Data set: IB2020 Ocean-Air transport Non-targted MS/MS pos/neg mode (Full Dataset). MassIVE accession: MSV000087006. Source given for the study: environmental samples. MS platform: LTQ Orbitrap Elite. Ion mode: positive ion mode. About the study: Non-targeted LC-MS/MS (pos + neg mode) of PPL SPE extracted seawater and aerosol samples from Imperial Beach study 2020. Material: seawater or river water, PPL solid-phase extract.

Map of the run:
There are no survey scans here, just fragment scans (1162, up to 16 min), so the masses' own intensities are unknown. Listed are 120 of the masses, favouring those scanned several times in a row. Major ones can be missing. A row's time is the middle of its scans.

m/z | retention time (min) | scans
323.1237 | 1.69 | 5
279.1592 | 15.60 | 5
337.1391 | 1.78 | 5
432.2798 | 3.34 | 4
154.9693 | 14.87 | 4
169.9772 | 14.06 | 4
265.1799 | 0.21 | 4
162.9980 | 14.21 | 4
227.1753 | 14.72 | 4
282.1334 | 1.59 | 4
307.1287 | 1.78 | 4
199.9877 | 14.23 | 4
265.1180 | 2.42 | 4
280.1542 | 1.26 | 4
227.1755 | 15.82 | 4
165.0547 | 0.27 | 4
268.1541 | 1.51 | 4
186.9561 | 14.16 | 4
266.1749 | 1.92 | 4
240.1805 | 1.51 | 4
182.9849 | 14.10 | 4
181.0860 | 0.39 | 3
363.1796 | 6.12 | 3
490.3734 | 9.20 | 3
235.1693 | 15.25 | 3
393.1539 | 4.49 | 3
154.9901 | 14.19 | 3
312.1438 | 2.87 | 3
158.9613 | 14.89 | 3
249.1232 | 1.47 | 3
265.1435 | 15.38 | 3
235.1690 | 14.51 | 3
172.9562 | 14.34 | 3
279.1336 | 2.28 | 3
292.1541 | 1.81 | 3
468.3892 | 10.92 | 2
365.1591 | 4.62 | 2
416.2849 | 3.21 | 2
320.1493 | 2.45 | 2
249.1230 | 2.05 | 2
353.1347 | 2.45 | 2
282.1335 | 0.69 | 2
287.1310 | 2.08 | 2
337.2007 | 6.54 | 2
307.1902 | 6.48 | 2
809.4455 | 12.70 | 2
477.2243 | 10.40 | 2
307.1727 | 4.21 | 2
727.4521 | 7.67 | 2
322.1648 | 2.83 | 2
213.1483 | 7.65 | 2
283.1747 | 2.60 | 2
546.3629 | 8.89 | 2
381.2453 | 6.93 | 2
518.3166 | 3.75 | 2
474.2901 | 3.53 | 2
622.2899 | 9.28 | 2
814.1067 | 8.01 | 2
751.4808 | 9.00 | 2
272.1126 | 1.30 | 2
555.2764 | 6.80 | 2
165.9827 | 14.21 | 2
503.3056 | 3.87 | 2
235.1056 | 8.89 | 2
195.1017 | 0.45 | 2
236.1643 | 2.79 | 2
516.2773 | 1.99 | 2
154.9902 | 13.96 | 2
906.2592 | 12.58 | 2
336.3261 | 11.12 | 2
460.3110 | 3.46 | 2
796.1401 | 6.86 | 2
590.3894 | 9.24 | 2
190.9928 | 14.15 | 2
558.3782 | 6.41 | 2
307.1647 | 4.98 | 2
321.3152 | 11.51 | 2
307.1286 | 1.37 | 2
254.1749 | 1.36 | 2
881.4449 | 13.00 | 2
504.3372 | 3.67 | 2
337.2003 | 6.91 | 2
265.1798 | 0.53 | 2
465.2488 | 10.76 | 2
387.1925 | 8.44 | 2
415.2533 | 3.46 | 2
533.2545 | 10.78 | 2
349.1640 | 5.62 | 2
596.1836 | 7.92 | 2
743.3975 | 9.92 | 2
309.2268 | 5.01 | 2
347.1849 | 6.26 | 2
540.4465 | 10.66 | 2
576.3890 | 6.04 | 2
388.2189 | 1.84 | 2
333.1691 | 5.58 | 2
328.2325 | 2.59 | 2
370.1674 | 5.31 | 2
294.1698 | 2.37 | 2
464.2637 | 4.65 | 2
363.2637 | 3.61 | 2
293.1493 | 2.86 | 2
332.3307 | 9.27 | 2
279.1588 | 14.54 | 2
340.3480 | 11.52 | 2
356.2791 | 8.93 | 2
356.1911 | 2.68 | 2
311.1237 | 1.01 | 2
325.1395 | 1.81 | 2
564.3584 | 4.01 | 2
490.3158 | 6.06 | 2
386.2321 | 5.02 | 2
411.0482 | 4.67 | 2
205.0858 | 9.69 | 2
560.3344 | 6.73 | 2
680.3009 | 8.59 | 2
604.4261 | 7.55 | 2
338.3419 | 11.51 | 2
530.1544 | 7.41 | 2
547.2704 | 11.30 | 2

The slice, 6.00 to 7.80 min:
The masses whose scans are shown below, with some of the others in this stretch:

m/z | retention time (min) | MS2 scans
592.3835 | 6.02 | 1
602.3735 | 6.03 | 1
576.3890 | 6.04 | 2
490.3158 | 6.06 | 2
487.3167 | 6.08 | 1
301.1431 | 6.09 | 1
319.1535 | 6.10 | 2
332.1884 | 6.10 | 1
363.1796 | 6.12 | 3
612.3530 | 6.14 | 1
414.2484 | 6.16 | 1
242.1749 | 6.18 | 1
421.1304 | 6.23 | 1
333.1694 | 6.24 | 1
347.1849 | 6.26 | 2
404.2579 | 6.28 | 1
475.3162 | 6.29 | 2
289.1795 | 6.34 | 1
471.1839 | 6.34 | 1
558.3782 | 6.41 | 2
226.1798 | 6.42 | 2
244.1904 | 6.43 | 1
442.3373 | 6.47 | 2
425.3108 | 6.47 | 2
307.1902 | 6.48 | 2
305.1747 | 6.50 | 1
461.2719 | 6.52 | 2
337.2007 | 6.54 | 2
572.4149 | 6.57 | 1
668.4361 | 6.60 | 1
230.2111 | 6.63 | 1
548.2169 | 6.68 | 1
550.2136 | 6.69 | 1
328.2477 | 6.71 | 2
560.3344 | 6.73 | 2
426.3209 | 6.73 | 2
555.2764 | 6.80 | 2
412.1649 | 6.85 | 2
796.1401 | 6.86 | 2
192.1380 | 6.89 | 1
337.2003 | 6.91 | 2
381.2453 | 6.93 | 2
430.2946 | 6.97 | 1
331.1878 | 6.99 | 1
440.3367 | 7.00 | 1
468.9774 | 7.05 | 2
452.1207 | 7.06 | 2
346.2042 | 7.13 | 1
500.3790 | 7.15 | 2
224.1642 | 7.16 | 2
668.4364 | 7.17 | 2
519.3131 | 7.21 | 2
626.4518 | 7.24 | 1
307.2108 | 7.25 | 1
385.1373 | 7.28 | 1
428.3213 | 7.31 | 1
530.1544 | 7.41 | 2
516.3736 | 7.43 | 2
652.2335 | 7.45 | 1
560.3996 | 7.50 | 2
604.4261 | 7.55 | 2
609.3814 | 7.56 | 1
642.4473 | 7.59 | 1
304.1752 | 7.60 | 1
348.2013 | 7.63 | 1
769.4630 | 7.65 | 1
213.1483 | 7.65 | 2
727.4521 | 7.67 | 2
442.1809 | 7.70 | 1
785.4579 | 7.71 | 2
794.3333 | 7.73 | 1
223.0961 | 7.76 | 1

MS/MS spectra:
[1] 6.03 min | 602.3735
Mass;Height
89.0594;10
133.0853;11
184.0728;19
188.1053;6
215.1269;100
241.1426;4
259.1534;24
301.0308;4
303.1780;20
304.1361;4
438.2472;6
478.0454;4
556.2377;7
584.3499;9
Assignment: Ion C27H56NO13+, likely [M+NH4]+ of C27H52O13; structure open.
Fragment ions: 303.1780 C15H27O6+ | 259.1534 C13H23O5+ | 241.1426 C13H21O4+ | 215.1269 C11H19O4+ | 188.1053 C12H14NO+ | 133.0853 C6H13O3+ | 89.0594 C4H9O2+
Ranked candidates for C27H52O13 [M+NH4]+: O=C(O)CCCCCCCC(=O)OCCOCCOCCOCCOCCOCCOCCOCCOCCO (in silico), p=15% | C#CCOCCOCCOCCOCCOCCOCCOCCOCCOCCOCCOCCOCCO, p=11% | not listed, p=74%

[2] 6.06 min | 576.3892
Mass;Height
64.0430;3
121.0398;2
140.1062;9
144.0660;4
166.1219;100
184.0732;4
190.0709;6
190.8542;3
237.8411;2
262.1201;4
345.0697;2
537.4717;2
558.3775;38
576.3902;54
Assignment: Tentative composition C33H54NO7+. A better scan would help confirm this.
Fragment ions: 576.3902 precursor | 558.3775 C33H52NO6+ (H2O lost) | 190.0709 C7H12NO5+ | 166.1219 C10H16NO+ | 140.1062 C8H14NO+

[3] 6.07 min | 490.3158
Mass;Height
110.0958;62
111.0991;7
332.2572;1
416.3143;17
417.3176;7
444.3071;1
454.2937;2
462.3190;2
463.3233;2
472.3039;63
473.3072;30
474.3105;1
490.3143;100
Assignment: Tentative composition C28H44NO6+.
Fragment ions: 490.3143 precursor | 472.3039 C28H42NO5+ (H2O lost) | 416.3143 C26H42NO3+ (C2H2O3 lost) | 110.0958 C7H12N+
Ranked candidates for C28H43NO6 [M+H]+: Borrelidin, CC1CC(C)CC(C)C(O)C(C#N)=CC=CCC(C2CCCC2C(=O)O)OC(=O)CC(O)C(C)C1, p=18% | not listed, p=82%

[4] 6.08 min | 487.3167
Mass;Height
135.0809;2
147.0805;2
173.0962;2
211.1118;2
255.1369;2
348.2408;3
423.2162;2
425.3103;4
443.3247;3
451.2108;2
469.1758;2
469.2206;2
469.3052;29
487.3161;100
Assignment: Tentative composition C28H43N2O5+. This ion alone may not settle the call.
Fragment ions: 487.3161 precursor | 469.3052 C28H41N2O4+ (H2O lost) | 443.3247 C27H43N2O3+ (CO2 lost) | 255.1369 C17H19O2+ | 173.0962 C12H13O+ | 147.0805 C10H11O+

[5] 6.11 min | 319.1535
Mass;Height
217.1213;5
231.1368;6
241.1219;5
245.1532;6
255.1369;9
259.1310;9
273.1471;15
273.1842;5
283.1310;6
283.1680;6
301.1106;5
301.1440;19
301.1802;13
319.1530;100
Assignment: Ion C18H23O5+, likely [M+H]+ of C18H22O5; structure open.
Fragment ions: 319.1530 precursor | 283.1310 C18H19O3+ (2 H2O lost) | 273.1471 C17H21O3+ (CH2O2 lost) | 259.1310 C16H19O3+ (C2H4O2 lost) | 255.1369 C17H19O2+ (CH2O2 + H2O lost) | 245.1532 C16H21O2+ (C2H2O3 lost) | 241.1219 C16H17O2+ (C2H6O3 lost) | 231.1368 C15H19O2+ (C3H4O3 lost) | 217.1213 C14H17O2+ (C4H6O3 lost)

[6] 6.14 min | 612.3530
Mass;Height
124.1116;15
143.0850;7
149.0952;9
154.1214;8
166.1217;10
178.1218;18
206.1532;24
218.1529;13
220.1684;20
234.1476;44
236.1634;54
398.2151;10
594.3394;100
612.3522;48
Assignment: Tentative composition C35H50NO8+.
Fragment ions: 612.3522 precursor | 594.3394 C35H48NO7+ (H2O lost) | 398.2151 C20H32NO7+ | 236.1634 C14H22NO2+ | 234.1476 C14H20NO2+ | 220.1684 C14H22NO+ | 218.1529 C14H20NO+ | 206.1532 C13H20NO+ | 178.1218 C11H16NO+ | 166.1217 C10H16NO+ | 154.1214 C9H16NO+ | 149.0952 C10H13O+ | 143.0850 C11H11+ | 124.1116 C8H14N+

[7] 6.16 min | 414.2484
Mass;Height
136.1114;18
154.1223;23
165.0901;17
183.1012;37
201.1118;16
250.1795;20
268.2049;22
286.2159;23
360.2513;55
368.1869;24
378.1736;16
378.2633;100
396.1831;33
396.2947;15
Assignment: Tentative composition C21H36NO7+. A better scan would help confirm this.

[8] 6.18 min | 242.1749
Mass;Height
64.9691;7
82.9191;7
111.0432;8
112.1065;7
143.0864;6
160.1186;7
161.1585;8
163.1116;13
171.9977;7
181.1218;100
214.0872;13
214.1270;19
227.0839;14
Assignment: Tentative composition C13H24NO3+.
Fragment ions: 181.1218 C11H17O2+ (C2H7NO lost) | 163.1116 C11H15O+ | 111.0432 C6H7O2+ (C7H17NO lost)

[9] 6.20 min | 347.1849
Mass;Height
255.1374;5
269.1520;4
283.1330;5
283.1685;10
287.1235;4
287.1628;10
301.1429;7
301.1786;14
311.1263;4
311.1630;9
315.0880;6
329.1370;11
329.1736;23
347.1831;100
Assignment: Ion C20H27O5+, likely [M+H]+ of C20H26O5; structure open.
Fragment ions: 347.1831 precursor | 329.1736 C20H25O4+ (H2O lost) | 311.1630 C20H23O3+ (2 H2O lost) | 301.1786 C19H25O3+ (CH2O2 lost) | 301.1429 C18H21O4+ (C2H6O lost) | 287.1628 C18H23O3+ (C2H4O2 lost) | 283.1685 C19H23O2+ (CH2O2 + H2O lost) | 269.1520 C18H21O2+ (C2H6O3 lost) | 255.1374 C17H19O2+ (C3H8O3 lost)

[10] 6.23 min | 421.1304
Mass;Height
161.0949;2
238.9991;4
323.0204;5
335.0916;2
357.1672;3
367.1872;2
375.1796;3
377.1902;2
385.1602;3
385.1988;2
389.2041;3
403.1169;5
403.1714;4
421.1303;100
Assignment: Fragments with one fitting formula: 161.0949 C11H13O+. No formula scored well. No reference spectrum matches.

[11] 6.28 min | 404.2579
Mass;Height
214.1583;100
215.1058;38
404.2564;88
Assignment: Tentative composition C27H34NO2+.
Fragment ions: 404.2564 precursor | 215.1058 C14H15O2+ (C13H19N lost) | 214.1583 C15H20N+ (C12H14O2 lost)

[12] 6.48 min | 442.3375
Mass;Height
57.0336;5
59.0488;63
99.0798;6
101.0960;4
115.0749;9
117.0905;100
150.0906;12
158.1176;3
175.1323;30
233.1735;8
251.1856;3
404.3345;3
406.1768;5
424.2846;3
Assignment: Likely PPG (7), CC(O)COC(C)COC(C)COC(C)COC(C)COC(C)COC(C)CO (C21H44O8, [M+NH4]+). Class: Organooxygen compounds.
Fragment ions: 233.1735 C12H25O4+ | 175.1323 C9H19O3+ | 150.0906 C9H12NO+ | 117.0905 C6H13O2+ | 115.0749 C6H11O2+ | 99.0798 C6H11O+ | 59.0488 C3H7O+ | 57.0336 C3H5O+
Ranked candidates for C21H44O8 [M+NH4]+: PPG (7), CC(O)COC(C)COC(C)COC(C)COC(C)COC(C)COC(C)CO, p=83% | CC(O)COCC(C)OCC(C)OCC(C)OCC(C)OCC(C)OCC(C)O, p=3% | not listed, p=14%

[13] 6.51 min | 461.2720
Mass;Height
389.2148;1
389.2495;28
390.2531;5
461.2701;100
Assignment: Ion C21H42NaO9+, likely [M+Na]+ of C21H42O9; structure open. A better scan would help confirm this.
Fragment ions: 461.2701 precursor | 389.2495 C18H38NaO7+ (C3H4O2 lost)
Ranked candidates for C21H42O9 [M+Na]+: CCCCCCOCCOCCOCCOCCOCCOCCOCCC(=O)O, p=42% | CC(O)COC(C)COC(C)COC(C)COC(C)COC(C)COCCC(=O)O, p=6% | not listed, p=52%

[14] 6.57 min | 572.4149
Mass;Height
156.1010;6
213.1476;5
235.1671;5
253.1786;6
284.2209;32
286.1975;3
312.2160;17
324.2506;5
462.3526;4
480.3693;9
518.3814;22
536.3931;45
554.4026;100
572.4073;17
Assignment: Ion C31H58NO8+, likely [M+H]+ of C31H57NO8; structure open.
Fragment ions: 572.4073 precursor | 554.4026 C31H56NO7+ (H2O lost) | 536.3931 C31H54NO6+ (2 H2O lost) | 518.3814 C31H52NO5+ (3 H2O lost) | 312.2160 C17H30NO4+ | 284.2209 C16H30NO3+ | 253.1786 C15H25O3+ | 213.1476 C12H21O3+ | 156.1010 C8H14NO2+

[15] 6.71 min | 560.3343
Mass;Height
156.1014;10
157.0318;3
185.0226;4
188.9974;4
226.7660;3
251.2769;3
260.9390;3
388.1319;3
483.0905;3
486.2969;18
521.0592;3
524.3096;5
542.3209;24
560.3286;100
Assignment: Mass differences fit H2O to 542.3209. Fragments with one fitting formula: 156.1014 C8H14NO2+. No formula scored well. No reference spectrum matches.

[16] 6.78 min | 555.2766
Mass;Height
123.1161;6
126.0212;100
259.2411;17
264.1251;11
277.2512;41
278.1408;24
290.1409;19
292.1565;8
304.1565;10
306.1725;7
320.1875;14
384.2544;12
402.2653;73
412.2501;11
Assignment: Ion C24H47N2O8S2+, likely [M+H]+ of C24H46N2O8S2; structure open.
Fragment ions: 412.2501 C22H38NO4S+ | 402.2653 C21H40NO4S+ (C3H7NO4S lost) | 384.2544 C21H38NO3S+ (C3H9NO5S lost) | 320.1875 C15H30NO4S+ | 306.1725 C14H28NO4S+ | 304.1565 C14H26NO4S+ | 292.1565 C13H26NO4S+ | 290.1409 C13H24NO4S+ | 278.1408 C12H24NO4S+ | 277.2512 C19H33O+ | 264.1251 C11H22NO4S+ | 259.2411 C19H31+ | 126.0212 C2H8NO3S+ | 123.1161 C9H15+

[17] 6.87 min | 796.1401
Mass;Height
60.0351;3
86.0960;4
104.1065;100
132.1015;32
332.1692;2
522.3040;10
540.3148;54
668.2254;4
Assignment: Fragments with one fitting formula: 132.1015 C6H14NO2+, 104.1065 C5H14NO+. Often a marker: 104.1065 (choline); isomers are possible. No formula scored well. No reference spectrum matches.

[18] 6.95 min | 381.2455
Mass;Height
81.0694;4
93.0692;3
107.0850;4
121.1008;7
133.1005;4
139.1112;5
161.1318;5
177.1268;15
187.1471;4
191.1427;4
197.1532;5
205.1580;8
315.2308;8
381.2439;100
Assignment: Formula candidates: C22H37O3S+, score 0.75. If C22H37O3S+: peaks explained: 315.2308 C21H31O2+, 205.1580 C14H21O+, 197.1532 C12H21O2+, 191.1427 C13H19O+, 187.1471 C14H19+, 177.1268 C12H17O+, 161.1318 C12H17+, 139.1112 C9H15O+, 133.1005 C10H13+, 121.1008 C9H13+, 107.0850 C8H11+, 93.0692 C7H9+, 81.0694 C6H9+. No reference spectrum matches.

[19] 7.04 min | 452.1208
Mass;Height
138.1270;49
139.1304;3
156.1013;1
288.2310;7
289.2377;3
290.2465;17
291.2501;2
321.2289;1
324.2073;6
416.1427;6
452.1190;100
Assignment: Mass differences fit HCl to 416.1427. Fragments with one fitting formula: 138.1270 C9H16N+. No formula scored well. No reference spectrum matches.

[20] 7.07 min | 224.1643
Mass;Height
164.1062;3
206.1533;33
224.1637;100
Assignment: Ion C13H22NO2+, likely [M+H]+ of C13H21NO2; structure open.
Fragment ions: 224.1637 precursor | 206.1533 C13H20NO+ (H2O lost) | 164.1062 C10H14NO+ (C3H8O lost)

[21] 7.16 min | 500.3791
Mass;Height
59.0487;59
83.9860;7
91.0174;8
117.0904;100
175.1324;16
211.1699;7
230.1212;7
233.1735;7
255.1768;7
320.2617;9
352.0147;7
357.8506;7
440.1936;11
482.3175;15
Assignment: Likely PPG (8), CC(O)COC(C)COC(C)COC(C)COC(C)COC(C)COC(C)COC(C)CO (C24H50O9, [M+NH4]+). Class: Organooxygen compounds.
Fragment ions: 233.1735 C12H25O4+ | 175.1324 C9H19O3+ | 117.0904 C6H13O2+ | 59.0487 C3H7O+
Ranked candidates for C24H50O9 [M+NH4]+: PPG (8), CC(O)COC(C)COC(C)COC(C)COC(C)COC(C)COC(C)COC(C)CO, p=77% | not listed, p=23%

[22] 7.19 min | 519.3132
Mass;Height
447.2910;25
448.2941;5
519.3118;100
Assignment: Ion C24H48NaO10+, likely [M+Na]+ of C24H48O10; structure open. Class: Carboxylic acids and derivatives.
Fragment ions: 519.3118 precursor | 447.2910 C21H44NaO8+ (C3H4O2 lost)
Ranked candidates for C24H48O10 [M+Na]+: CC(O)COC(C)COC(C)COC(C)COC(C)COC(C)COC(C)COCCC(=O)O, p=22% | CC(O)COC(C)COC(C)COC(C)COC(C)COC(C)COC(C)COC(C)C(=O)O (in silico), p=4% | CCCCCCCOCCOCCOCCOCCOCCOCCOCCOCCC(=O)O, p=3% | CC(CO)OCC(C)OCC(C)OCC(C)OCC(C)OCC(C)OCC(C)OCCC(=O)O (in silico), p=3% | not listed, p=68%

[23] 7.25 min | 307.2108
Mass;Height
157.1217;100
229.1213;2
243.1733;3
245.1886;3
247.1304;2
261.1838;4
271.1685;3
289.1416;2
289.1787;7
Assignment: Ion C15H31O6+, likely [M+H]+ of C15H30O6; structure open.
Fragment ions: 157.1217 C9H17O2+ (C6H14O4 lost)
Ranked candidates for C15H30O6 [M+H]+: 2-[2-[2-(2-hydroxyethoxy)ethoxy]ethoxy]ethyl heptanoate, CCCCCCC(=O)OCCOCCOCCOCCO, p=34% | not listed, p=66%

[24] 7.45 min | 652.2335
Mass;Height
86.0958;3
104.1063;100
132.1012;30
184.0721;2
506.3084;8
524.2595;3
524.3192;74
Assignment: Fragments with one fitting formula: 132.1012 C6H14NO2+, 104.1063 C5H14NO+. Often a marker: 104.1063 (choline); isomers are possible. No formula scored well. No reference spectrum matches.

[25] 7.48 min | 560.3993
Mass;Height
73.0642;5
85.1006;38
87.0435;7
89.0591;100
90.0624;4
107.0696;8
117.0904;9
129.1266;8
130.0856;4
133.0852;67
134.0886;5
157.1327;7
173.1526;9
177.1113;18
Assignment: [M+NH4]+ of C26H54O11; best candidate, uncertain: CCCCCCOCCOCCOCCOCCOCCOCCOCCOCCOCCOCCO. Class: Organooxygen compounds.
Fragment ions: 177.1113 C8H17O4+ | 173.1526 C10H21O2+ | 133.0852 C6H13O3+ | 129.1266 C8H17O+ | 117.0904 C6H13O2+ | 107.0696 C4H11O3+ | 89.0591 C4H9O2+ | 87.0435 C4H7O2+ | 85.1006 C6H13+ | 73.0642 C4H9O+
Ranked candidates for C26H54O11 [M+NH4]+: CCCCCCOCCOCCOCCOCCOCCOCCOCCOCCOCCOCCO, p=52% | CCC(C)CCOCCOCCOCCOCCOCCOCCOCCOCCOCCOCCO (in silico), p=3% | not listed, p=45%

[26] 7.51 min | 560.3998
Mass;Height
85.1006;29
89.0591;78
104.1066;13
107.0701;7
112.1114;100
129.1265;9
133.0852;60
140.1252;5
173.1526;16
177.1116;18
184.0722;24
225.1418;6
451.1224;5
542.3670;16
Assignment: Tentative composition C26H58NO11+. Class: Organooxygen compounds.
Fragment ions: 177.1116 C8H17O4+ | 173.1526 C10H21O2+ | 133.0852 C6H13O3+ | 129.1265 C8H17O+ | 107.0701 C4H11O3+ | 89.0591 C4H9O2+ | 85.1006 C6H13+

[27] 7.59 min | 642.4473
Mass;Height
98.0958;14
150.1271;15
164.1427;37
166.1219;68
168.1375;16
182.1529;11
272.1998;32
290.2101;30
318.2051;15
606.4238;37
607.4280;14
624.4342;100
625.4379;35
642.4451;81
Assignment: Ion C37H60N3O6+, likely [M+H]+ of C37H59N3O6; structure open.
Fragment ions: 642.4451 precursor | 624.4342 C37H58N3O5+ (H2O lost) | 606.4238 C37H56N3O4+ (2 H2O lost) | 318.2051 C19H28NO3+ | 290.2101 C18H28NO2+ | 272.1998 C18H26NO+ | 182.1529 C11H20NO+ | 168.1375 C10H18NO+ | 166.1219 C10H16NO+ | 164.1427 C11H18N+ | 150.1271 C10H16N+ | 98.0958 C6H12N+

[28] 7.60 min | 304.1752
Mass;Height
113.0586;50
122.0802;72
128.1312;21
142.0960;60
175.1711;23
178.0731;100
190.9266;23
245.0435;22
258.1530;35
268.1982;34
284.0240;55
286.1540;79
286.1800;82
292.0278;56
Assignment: Tentative composition C14H26NO6+. A better scan would help confirm this.

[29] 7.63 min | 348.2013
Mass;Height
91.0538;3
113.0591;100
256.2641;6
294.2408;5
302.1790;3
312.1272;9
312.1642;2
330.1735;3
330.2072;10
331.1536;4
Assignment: Tentative composition C16H30NO7+. A better scan would help confirm this.
Fragment ions: 113.0591 C6H9O2+

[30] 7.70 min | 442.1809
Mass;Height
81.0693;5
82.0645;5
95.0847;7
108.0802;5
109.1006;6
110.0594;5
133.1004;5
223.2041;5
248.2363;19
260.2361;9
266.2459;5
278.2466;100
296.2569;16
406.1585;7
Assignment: Fragments with one fitting formula: 109.1006 C8H13+, 108.0802 C7H10N+, 95.0847 C7H11+, 81.0693 C6H9+. Formula candidates: C21H33NO5PS+, score 0.11. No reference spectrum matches.

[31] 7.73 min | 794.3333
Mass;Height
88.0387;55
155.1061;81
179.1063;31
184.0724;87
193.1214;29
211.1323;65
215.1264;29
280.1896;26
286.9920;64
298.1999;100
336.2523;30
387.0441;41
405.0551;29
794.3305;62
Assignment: Fragments with one fitting formula: 155.1061 C9H15O2+, 88.0387 C3H6NO2+. No formula scored well. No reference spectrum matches.

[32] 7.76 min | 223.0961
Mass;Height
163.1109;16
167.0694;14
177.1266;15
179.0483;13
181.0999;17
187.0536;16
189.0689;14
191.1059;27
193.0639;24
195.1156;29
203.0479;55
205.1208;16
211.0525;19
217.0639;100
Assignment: Composition C12H15O4+; not identified further. A better scan would help confirm this.

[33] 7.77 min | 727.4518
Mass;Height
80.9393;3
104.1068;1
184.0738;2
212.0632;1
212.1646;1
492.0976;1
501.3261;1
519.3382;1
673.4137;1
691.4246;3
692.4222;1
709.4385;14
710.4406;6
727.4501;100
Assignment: Ion C41H63N2O9+, likely [M+H]+ of C41H62N2O9; structure open.

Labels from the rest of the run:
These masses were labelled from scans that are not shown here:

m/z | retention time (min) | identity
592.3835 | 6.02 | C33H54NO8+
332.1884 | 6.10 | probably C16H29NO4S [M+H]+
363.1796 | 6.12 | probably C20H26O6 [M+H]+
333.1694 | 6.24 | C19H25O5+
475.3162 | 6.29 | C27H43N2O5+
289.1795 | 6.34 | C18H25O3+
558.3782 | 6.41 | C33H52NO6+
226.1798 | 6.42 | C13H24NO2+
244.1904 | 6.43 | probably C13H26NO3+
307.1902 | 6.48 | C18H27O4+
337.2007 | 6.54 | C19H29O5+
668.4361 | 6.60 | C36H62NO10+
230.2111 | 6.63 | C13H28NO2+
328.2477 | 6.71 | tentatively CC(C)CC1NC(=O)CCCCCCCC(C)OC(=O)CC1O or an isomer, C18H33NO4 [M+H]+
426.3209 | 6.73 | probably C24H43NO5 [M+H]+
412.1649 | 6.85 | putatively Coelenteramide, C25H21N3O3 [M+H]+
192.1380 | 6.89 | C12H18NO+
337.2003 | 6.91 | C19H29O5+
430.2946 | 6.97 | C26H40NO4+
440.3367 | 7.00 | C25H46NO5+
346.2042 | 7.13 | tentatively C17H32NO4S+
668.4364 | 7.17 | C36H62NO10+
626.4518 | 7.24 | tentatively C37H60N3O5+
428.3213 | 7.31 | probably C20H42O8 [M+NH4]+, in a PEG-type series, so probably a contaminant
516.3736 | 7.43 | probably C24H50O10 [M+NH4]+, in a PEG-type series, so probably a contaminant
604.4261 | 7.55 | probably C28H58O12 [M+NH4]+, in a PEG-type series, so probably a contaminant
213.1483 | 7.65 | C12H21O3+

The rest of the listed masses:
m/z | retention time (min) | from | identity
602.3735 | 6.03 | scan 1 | probably C27H52O13 [M+NH4]+
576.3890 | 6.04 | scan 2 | tentatively C33H54NO7+
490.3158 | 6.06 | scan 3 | tentatively C28H44NO6+
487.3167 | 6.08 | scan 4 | tentatively C28H43N2O5+
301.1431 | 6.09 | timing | probably [M+H-H2O]+ of the molecule that gives 319.1535 (C18H22O5)
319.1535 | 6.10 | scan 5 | probably C18H22O5 [M+H]+
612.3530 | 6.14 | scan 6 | tentatively C35H50NO8+
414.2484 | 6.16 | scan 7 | tentatively C21H36NO7+
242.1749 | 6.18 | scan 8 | tentatively C13H24NO3+
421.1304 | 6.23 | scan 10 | unknown
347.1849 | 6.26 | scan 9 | probably C20H26O5 [M+H]+
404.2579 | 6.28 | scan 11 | tentatively C27H34NO2+
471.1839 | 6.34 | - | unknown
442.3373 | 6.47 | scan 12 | likely PPG (7), C21H44O8 [M+NH4]+, usually a lab contaminant
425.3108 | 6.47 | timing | probably [M+H]+ of the molecule that gives 442.3373 (likely PPG (7)), usually a lab contaminant
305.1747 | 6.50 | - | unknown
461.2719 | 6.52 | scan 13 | probably C21H42O9 [M+Na]+
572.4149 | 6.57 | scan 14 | probably C31H57NO8 [M+H]+
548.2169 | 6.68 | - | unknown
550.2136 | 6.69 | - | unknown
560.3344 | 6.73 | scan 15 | unknown
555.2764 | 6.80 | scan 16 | probably C24H46N2O8S2 [M+H]+
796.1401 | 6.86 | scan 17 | unknown
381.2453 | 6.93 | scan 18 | unknown
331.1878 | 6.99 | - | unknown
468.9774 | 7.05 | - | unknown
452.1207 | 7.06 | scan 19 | unknown
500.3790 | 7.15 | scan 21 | likely PPG (8), C24H50O9 [M+NH4]+, usually a lab contaminant
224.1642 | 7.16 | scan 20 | probably C13H21NO2 [M+H]+
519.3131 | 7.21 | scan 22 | probably C24H48O10 [M+Na]+
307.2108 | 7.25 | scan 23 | probably C15H30O6 [M+H]+
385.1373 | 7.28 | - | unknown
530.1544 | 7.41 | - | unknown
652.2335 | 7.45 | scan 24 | unknown
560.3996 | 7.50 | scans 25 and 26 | tentatively CCCCCCOCCOCCOCCOCCOCCOCCOCCOCCOCCOCCO, C26H54O11 [M+NH4]+, usually a lab contaminant
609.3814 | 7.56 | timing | probably [M+Na]+ of the molecule that gives 604.4261 (C28H58O12), in a PEG-type series, so probably a contaminant
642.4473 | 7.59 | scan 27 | probably C37H59N3O6 [M+H]+
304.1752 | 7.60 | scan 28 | tentatively C14H26NO6+
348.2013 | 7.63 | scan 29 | tentatively C16H30NO7+
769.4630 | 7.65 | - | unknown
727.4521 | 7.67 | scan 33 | probably C41H62N2O9 [M+H]+
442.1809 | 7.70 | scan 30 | unknown
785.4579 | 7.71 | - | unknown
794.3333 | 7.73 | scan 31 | unknown
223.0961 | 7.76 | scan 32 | probably C12H15O4+

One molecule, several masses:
- At 6.10 min, 2 masses probably come from one molecule, C18H22O5: 319.1535 [M+H]+ and 301.1431 [M+H-H2O]+.
- At 6.47 min, 2 masses probably come from one molecule, likely PPG (7) (C21H44O8), usually a lab contaminant: 442.3373 [M+NH4]+ and 425.3108 [M+H]+.
- At 7.55 min, 2 masses probably come from one molecule, C28H58O12, in a PEG-type series, so probably a contaminant: 604.4261 [M+NH4]+ and 609.3814 [M+Na]+.